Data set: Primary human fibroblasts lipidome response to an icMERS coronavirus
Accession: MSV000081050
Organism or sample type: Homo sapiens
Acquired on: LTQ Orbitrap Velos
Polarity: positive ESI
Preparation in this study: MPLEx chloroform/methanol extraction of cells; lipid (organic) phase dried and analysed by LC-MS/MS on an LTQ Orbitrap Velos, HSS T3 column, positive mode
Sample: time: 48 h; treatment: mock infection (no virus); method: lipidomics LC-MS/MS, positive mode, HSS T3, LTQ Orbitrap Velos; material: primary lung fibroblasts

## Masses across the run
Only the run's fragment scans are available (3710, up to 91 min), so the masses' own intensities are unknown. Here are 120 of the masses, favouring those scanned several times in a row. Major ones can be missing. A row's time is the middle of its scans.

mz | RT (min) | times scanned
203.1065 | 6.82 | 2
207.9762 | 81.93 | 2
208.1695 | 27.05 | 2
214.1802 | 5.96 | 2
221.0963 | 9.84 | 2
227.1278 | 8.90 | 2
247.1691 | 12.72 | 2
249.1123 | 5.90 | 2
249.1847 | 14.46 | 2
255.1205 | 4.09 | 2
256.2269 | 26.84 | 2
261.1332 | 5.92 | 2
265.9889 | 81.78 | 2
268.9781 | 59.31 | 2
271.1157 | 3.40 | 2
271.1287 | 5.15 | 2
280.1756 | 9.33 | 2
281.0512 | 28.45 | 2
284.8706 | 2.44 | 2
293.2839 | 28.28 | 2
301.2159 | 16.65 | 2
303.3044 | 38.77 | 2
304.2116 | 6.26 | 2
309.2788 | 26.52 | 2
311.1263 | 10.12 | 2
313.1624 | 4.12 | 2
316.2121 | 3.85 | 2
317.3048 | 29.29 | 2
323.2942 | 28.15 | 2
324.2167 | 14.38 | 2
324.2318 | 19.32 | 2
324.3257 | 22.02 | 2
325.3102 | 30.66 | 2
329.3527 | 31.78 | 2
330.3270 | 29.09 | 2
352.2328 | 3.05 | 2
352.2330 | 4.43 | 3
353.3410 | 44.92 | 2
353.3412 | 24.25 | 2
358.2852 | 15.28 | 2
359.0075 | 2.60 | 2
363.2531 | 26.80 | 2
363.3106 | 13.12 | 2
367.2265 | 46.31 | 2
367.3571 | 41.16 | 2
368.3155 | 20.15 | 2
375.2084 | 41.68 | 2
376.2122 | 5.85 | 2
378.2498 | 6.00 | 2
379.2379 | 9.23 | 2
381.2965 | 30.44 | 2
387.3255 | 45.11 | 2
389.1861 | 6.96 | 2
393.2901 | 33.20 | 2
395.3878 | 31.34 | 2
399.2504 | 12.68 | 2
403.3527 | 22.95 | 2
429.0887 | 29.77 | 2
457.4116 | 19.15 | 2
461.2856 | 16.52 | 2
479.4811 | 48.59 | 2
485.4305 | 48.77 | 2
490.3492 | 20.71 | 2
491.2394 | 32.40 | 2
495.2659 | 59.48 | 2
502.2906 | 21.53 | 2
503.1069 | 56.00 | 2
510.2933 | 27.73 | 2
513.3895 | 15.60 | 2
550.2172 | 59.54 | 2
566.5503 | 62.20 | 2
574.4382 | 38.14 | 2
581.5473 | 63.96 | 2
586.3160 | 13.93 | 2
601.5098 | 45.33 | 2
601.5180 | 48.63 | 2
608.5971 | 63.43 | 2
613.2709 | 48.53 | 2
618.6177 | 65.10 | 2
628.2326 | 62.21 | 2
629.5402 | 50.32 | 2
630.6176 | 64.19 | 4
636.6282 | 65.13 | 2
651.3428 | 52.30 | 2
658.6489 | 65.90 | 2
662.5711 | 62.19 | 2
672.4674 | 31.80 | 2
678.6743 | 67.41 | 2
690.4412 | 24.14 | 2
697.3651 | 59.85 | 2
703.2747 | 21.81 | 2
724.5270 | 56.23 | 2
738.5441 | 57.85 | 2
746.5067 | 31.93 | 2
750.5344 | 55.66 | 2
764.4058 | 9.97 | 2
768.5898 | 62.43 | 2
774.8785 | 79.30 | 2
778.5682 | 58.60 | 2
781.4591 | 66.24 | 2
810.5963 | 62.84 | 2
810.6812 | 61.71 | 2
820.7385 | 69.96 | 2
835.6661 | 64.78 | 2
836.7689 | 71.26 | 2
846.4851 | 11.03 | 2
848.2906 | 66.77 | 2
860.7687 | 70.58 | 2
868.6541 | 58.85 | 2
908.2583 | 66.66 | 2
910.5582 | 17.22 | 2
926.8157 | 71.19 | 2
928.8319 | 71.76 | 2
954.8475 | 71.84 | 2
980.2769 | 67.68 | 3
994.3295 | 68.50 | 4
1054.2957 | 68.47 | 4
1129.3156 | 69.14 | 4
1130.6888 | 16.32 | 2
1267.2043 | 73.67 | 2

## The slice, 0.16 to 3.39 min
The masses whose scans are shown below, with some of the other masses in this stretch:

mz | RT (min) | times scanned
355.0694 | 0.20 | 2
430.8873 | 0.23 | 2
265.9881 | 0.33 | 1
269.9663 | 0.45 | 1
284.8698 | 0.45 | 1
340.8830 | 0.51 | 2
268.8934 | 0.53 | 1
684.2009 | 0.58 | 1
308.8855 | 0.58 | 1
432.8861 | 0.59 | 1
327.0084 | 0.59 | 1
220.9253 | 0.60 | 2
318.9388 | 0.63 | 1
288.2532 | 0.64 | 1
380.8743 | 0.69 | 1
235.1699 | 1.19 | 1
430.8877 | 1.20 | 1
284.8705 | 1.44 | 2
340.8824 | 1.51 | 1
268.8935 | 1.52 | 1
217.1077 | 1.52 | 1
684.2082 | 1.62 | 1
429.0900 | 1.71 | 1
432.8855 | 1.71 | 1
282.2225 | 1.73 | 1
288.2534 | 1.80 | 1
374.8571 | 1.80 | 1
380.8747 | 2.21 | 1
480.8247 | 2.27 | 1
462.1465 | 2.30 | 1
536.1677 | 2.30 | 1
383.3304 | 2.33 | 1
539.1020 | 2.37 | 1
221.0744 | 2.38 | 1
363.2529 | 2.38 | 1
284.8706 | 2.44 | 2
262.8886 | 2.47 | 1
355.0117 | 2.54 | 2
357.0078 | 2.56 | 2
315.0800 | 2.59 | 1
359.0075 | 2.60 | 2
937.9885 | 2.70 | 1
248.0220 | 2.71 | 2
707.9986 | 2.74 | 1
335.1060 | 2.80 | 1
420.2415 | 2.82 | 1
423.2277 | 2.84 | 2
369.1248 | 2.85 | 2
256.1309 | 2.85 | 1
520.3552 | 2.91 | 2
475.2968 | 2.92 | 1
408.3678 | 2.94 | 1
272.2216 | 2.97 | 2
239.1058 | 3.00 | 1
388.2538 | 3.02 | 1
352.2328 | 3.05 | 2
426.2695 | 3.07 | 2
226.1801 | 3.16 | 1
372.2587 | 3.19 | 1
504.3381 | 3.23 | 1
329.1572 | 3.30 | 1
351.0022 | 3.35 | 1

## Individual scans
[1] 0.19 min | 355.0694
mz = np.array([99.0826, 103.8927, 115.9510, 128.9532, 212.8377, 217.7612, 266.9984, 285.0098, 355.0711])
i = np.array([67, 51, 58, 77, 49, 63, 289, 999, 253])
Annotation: Likely siloxane background ion. This scan alone may not settle the call.

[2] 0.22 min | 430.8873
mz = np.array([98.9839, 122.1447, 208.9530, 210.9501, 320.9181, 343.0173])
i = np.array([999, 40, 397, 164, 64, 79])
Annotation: Likely inorganic or metal-containing ion.

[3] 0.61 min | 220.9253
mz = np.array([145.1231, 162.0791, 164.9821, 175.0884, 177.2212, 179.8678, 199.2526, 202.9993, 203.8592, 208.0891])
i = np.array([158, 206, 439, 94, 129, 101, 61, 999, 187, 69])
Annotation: Likely inorganic or metal-containing ion. This scan alone may not settle the call.

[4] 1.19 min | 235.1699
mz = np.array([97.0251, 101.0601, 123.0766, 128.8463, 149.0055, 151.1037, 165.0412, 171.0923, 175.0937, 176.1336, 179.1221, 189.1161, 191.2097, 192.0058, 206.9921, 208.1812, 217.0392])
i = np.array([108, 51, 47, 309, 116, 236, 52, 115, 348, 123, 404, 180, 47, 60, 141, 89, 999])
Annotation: Small ions: 101.0601 C5H9O2+. Formula: undetermined. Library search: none.

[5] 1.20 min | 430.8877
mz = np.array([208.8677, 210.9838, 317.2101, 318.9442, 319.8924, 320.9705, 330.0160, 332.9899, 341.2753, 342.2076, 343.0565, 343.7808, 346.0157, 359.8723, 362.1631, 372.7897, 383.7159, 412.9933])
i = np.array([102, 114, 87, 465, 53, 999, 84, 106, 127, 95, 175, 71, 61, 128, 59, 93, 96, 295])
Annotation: Likely inorganic or metal-containing ion. This scan alone may not settle the call.

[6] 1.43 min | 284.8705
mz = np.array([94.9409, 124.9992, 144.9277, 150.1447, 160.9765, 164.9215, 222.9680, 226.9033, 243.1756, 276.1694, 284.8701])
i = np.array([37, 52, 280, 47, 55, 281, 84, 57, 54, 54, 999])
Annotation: Likely inorganic or metal-containing ion.

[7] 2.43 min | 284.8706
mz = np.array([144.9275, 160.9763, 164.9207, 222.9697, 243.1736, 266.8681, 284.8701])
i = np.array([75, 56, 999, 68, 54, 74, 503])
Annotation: Likely inorganic or metal-containing ion.

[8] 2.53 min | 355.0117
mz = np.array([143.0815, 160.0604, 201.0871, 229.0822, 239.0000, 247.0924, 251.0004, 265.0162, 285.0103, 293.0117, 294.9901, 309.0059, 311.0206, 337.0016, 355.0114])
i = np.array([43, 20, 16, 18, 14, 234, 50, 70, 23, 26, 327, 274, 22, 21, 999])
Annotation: Neutral losses: CH2O2 to 309.0059, C2H4O2 to 294.9901. Small ions: 143.0815 C6H11N2O2+. Formula: undetermined. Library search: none.

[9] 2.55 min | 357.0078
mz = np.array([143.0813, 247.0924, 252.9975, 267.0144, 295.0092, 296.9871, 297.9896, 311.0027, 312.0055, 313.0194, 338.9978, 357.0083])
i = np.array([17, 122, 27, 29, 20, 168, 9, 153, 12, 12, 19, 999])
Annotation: Neutral losses: H2O to 338.9978, CH2O2 to 311.0027, C2H4O2 to 296.9871. Small ions: 143.0813 C6H11N2O2+. Formula: undetermined. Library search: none.

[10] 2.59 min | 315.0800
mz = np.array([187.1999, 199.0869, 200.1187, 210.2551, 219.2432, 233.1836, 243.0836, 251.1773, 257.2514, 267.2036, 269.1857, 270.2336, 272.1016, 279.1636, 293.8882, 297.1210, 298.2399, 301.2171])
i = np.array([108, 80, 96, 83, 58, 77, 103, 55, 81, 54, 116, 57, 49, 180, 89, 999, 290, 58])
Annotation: Ion formula probably C10H16N2NaO8+. This ion alone may not settle the call. Some main peaks are unassigned, so the spectrum may be mixed.

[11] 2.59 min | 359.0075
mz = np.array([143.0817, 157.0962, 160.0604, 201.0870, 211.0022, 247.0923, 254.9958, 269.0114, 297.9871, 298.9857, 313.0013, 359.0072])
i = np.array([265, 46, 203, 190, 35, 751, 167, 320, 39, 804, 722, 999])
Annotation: Neutral losses: CH2O2 to 313.0013, C2H4O2 to 298.9857. Small ions: 143.0817 C6H11N2O2+. Formula: undetermined. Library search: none.

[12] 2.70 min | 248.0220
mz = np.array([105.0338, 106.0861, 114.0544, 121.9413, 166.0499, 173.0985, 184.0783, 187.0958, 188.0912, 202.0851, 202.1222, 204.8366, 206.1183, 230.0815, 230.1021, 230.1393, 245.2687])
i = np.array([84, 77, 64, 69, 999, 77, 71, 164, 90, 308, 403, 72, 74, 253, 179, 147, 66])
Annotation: Ion formula probably C8H10NO6S+.

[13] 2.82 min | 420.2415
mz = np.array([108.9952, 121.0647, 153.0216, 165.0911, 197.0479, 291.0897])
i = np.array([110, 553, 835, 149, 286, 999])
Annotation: Tentatively entsufon, CC(C)(C)CC(C)(C)c1ccc(OCCOCCOCCS(=O)(=O)O)cc1 or a related isomer (C20H34O6S, [M+NH4]+). Likely class: Benzene and substituted derivatives.
Assigned peaks:
- 108.9952 = C2H5O3S+
- 121.0647 = C8H9O+
- 153.0216 = C4H9O4S+
- 165.0911 = C10H13O2+
- 197.0479 = C6H13O5S+
- 291.0897 = C12H19O6S+ loss of C8H19N
Possible structures for C20H34O6S [M+NH4]+ (probability):
- entsufon, CC(C)(C)CC(C)(C)c1ccc(OCCOCCOCCS(=O)(=O)O)cc1, p=0.49
- something else, p=0.51

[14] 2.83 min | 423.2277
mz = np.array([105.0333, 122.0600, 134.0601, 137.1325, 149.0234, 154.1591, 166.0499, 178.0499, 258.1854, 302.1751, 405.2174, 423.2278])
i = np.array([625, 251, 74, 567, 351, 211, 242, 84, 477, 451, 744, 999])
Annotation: C25H31N2O4+; most likely C25H30N2O4 as [M+H]+. No structure assigned. Likely class: Benzene and substituted derivatives.
Assigned peaks:
- 105.0333 = C7H5O+
- 122.0600 = C7H8NO+
- 134.0601 = C8H8NO+
- 137.1325 = C10H17+
- 149.0234 = C8H5O3+
- 154.1591 = C10H20N+
- 166.0499 = C8H8NO3+
- 178.0499 = C9H8NO3+
- 258.1854 = C17H24NO+ loss of C8H7NO3
- 302.1751 = C18H24NO3+ loss of C7H7NO
- 405.2174 = C25H29N2O3+ loss of H2O
- 423.2278 = precursor

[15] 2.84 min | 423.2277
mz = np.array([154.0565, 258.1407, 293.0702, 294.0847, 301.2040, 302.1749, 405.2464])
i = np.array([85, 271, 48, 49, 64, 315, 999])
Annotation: The ion is C25H31N2O4+. This scan alone may not settle the call. Some main peaks are unassigned, so the spectrum may be mixed.

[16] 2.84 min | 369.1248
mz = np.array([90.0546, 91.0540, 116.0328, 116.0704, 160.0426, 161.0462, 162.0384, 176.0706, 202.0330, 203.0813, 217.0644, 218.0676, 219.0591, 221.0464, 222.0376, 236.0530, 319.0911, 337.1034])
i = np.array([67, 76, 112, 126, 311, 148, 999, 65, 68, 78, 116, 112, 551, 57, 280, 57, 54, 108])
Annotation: Small ions: 116.0704 C5H10NO2+, 91.0540 C7H7+, 90.0546 C3H8NO2+. Formula: undetermined. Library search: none.

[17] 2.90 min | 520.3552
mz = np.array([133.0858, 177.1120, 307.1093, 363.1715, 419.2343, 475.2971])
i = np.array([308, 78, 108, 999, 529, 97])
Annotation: C30H51NO4P+; most likely C30H47O4P as [M+NH4]+. No structure assigned.
Assigned peaks:
- 307.1093 = C16H20O4P+
- 363.1715 = C20H28O4P+ loss of C10H23N
- 419.2343 = C24H36O4P+ loss of C6H15N
- 475.2971 = C28H44O4P+ loss of C2H7N
Possible structures for C30H47O4P [M+NH4]+ (probability):
- bis(2,4-ditert-butylphenyl) ethyl phosphate, CCOP(=O)(Oc1ccc(C(C)(C)C)cc1C(C)(C)C)Oc1ccc(C(C)(C)C)cc1C(C)(C)C, p=0.36
- something else, p=0.64

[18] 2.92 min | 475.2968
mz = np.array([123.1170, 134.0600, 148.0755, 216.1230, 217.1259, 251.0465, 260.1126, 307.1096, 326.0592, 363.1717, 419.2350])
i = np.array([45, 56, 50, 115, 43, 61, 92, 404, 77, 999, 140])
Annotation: Ion formula probably C28H44O4P+. This spectrum alone may not be enough to confirm it.
Assigned peaks:
- 123.1170 = C9H15+
- 251.0465 = C12H12O4P+
- 307.1096 = C16H20O4P+ loss of C12H24
- 363.1717 = C20H28O4P+ loss of C8H16
- 419.2350 = C24H36O4P+ loss of C4H8
Possible structures for C28H43O4P [M+H]+ (probability):
- bis(2,4-ditert-butylphenyl) hydrogen phosphate, CC(C)(C)c1ccc(OP(=O)(O)Oc2ccc(C(C)(C)C)cc2C(C)(C)C)c(C(C)(C)C)c1, p=0.22
- bis(3,5-ditert-butyl-4-hydroxyphenyl)phosphinic acid, CC(C)(C)c1cc(P(=O)(O)c2cc(C(C)(C)C)c(O)c(C(C)(C)C)c2)cc(C(C)(C)C)c1O, p=0.04
- CC(C)(C)c1cc(-c2cc(C(C)(C)C)cc(C(C)(C)C)c2OP(O)O)c(O)c(C(C)(C)C)c1, p=0.03
- bis(3,5-ditert-butylphenyl) hydrogen phosphate, CC(C)(C)c1cc(OP(=O)(O)Oc2cc(C(C)(C)C)cc(C(C)(C)C)c2)cc(C(C)(C)C)c1, p=0.03
- something else, p=0.68

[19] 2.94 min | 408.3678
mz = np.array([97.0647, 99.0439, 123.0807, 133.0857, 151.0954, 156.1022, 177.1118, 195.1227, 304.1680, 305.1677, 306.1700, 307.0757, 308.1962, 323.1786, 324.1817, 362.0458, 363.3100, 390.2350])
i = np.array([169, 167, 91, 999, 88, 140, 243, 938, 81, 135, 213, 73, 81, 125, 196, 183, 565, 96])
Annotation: Tentatively 2-[2-[2-(2-tetradecoxyethoxy)ethoxy]ethoxy]ethanol, CCCCCCCCCCCCCCOCCOCCOCCOCCO or a related isomer (C22H46O5, [M+NH4]+).
Assigned peaks:
- 97.0647 = C6H9O+
- 99.0439 = C5H7O2+
- 123.0807 = C8H11O+
- 156.1022 = C8H14NO2+
- 195.1227 = C8H19O5+
- 363.3100 = C20H43O5+ loss of C2H7N

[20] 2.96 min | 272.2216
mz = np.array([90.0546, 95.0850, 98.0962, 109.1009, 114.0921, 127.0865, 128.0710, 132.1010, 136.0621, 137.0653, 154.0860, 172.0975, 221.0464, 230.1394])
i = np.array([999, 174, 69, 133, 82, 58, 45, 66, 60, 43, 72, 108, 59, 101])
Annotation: C15H30NO3+; most likely C15H29NO3 as [M+H]+. No structure assigned. Likely class: Carboxylic acids and derivatives.
Assigned peaks:
- 90.0546 = C3H8NO2+ loss of C12H22O
- 95.0850 = C7H11+ loss of C8H19NO3
- 98.0962 = C6H12N+ loss of C9H18O3
- 109.1009 = C8H13+ loss of C7H17NO3
- 114.0921 = C6H12NO+ loss of C9H18O2
- 128.0710 = C6H10NO2+ loss of C9H20O
- 132.1010 = C6H14NO2+ loss of C9H16O
- 172.0975 = C8H14NO3+ loss of C7H16
Possible structures for C15H29NO3 [M+H]+ (probability):
- N-Dodecanoyl-N-methylglycine, CCCCCCCCCCCC(=O)N(C)CC(=O)O, p=0.13
- 2-(dodecanoylamino)propanoic acid, CCCCCCCCCCCC(=O)NC(C)C(=O)O, p=0.11
- 3-(dodecanoylamino)propanoic acid, CCCCCCCCCCCC(=O)NCCC(=O)O, p=0.03
- something else, p=0.73

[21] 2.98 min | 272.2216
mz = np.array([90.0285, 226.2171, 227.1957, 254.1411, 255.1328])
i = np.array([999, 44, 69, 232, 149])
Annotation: Ion formula probably C15H30NO3+. Some main peaks are unassigned, so the spectrum may be mixed.

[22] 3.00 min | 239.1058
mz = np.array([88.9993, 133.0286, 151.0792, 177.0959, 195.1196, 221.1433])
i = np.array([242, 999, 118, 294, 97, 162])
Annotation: Tentative formulas, best first: C16H15O2+, score 0.15. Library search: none.

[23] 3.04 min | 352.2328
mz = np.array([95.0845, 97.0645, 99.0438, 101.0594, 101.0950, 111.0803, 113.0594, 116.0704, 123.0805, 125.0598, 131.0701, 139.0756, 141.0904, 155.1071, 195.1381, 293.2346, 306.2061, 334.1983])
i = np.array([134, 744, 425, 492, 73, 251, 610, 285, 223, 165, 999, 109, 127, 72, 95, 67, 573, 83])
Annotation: The ion is C16H34NO7+.
Assigned peaks:
- 95.0845 = C7H11+
- 97.0645 = C6H9O+
- 99.0438 = C5H7O2+
- 101.0594 = C5H9O2+
- 111.0803 = C7H11O+
- 113.0594 = C6H9O2+
- 123.0805 = C8H11O+
- 125.0598 = C7H9O2+
- 131.0701 = C6H11O3+
- 139.0756 = C8H11O2+
- 141.0904 = C8H13O2+
- 155.1071 = C9H15O2+

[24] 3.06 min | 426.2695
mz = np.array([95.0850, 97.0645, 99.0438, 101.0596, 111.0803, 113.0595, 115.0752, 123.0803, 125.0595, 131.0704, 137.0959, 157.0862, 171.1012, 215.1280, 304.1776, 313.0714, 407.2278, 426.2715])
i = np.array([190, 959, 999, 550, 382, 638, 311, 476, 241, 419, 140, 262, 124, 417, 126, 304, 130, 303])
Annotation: C19H40NO9+; most likely C19H36O9 as [M+NH4]+. No structure assigned.
Assigned peaks:
- 95.0850 = C7H11+
- 97.0645 = C6H9O+
- 99.0438 = C5H7O2+
- 101.0596 = C5H9O2+
- 111.0803 = C7H11O+
- 113.0595 = C6H9O2+
- 115.0752 = C6H11O2+
- 123.0803 = C8H11O+
- 125.0595 = C7H9O2+
- 131.0704 = C6H11O3+
- 137.0959 = C9H13O+
- 157.0862 = C8H13O3+
- 171.1012 = C9H15O3+
- 215.1280 = C11H19O4+
- 426.2715 = precursor

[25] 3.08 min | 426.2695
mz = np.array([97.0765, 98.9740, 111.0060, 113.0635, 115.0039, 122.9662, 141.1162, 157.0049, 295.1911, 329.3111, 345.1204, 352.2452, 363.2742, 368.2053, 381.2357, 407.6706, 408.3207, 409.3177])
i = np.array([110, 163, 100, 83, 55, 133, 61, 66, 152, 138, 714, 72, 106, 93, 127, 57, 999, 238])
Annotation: Ion formula probably C19H40NO9+. This scan alone may not settle the call. Some main peaks are unassigned, so the spectrum may be mixed.

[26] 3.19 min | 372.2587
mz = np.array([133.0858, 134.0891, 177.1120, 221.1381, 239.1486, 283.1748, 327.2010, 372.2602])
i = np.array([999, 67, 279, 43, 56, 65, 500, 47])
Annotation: Ion formula probably C16H38NO8+.
Assigned peaks:
- 133.0858 = C6H13O3+
- 177.1120 = C8H17O4+
- 239.1486 = C10H23O6+ loss of C6H15NO2
- 283.1748 = C12H27O7+ loss of C4H11NO
- 327.2010 = C14H31O8+ loss of C2H7N
- 372.2602 = precursor
Possible structures for C16H34O8 [M+NH4]+ (probability):
- CCOCCOCCOCCOCCOCCOCCOCCO, p=0.28
- CCC(O)COCCOCCOCCOCCOCCOCCO, p=0.05
- something else, p=0.67

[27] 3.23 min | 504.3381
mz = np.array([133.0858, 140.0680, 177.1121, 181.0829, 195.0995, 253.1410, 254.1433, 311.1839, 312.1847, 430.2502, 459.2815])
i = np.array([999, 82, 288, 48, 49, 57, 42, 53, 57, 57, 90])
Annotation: C22H50NO11+; most likely C22H46O11 as [M+NH4]+. No structure assigned.
Assigned peaks:
- 133.0858 = C6H13O3+
- 177.1121 = C8H17O4+
- 459.2815 = C20H43O11+ loss of C2H7N
Possible structures for C22H46O11 [M+NH4]+ (probability):
- OCCOCCOCCOCCOCCCCOCCOCCOCCOCCOCCO, p=0.39
- something else, p=0.61

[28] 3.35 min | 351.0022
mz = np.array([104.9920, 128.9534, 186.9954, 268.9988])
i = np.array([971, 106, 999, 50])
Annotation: Likely salt cluster ion: C8H12O8Na5+.

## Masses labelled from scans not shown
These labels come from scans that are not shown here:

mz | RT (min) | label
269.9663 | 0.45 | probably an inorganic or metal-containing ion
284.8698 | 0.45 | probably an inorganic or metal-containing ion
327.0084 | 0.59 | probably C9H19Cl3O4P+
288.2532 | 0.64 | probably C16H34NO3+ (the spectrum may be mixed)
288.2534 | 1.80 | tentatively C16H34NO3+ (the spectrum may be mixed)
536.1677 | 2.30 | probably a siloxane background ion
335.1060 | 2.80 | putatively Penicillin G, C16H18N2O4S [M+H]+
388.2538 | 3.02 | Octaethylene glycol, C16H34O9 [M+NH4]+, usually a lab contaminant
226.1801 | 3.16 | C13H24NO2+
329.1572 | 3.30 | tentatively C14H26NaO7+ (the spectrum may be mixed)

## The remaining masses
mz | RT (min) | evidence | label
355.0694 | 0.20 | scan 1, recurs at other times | probably a siloxane background ion (perhaps background, or a peak's tail)
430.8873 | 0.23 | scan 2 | probably an inorganic or metal-containing ion
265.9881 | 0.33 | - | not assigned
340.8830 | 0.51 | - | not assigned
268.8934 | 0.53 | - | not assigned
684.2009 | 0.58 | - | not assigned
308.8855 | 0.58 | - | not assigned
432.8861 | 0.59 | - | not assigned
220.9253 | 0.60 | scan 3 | probably an inorganic or metal-containing ion
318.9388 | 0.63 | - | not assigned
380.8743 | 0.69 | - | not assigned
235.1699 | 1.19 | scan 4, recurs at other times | not assigned (perhaps background, or a peak's tail)
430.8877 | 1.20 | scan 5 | probably an inorganic or metal-containing ion
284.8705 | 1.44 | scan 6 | probably an inorganic or metal-containing ion
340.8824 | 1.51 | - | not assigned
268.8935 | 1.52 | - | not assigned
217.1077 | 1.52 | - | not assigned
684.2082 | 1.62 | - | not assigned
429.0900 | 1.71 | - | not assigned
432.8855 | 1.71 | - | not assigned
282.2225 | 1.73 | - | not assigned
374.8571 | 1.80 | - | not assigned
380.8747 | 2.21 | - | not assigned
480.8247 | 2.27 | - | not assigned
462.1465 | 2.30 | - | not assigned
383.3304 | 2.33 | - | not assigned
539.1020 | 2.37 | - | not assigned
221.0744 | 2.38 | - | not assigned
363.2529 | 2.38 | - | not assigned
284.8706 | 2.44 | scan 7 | probably an inorganic or metal-containing ion
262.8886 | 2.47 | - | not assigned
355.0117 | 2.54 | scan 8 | not assigned
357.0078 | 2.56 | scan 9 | not assigned
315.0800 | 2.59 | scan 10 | tentatively C10H16N2NaO8+ (the spectrum may be mixed)
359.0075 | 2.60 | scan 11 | not assigned
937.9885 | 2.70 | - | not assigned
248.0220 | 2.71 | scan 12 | tentatively C8H10NO6S+
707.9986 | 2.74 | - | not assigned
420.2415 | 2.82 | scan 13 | tentatively entsufon or an isomer, C20H34O6S [M+NH4]+, usually a lab contaminant
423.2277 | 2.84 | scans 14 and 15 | probably C25H30N2O4 [M+H]+
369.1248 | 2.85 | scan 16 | not assigned
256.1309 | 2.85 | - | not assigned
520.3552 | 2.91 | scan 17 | probably C30H47O4P [M+NH4]+
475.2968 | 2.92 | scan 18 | tentatively C28H44O4P+
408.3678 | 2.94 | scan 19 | tentatively 2-[2-[2-(2-tetradecoxyethoxy)ethoxy]ethoxy]ethanol or an isomer, C22H46O5 [M+NH4]+, usually a lab contaminant
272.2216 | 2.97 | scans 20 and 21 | probably C15H29NO3 [M+H]+
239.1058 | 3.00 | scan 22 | not assigned
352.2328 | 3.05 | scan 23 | C16H34NO7+
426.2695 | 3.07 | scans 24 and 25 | probably C19H36O9 [M+NH4]+
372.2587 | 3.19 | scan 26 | tentatively C16H38NO8+
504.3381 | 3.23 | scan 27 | probably C22H46O11 [M+NH4]+
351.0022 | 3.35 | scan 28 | probably a salt cluster ion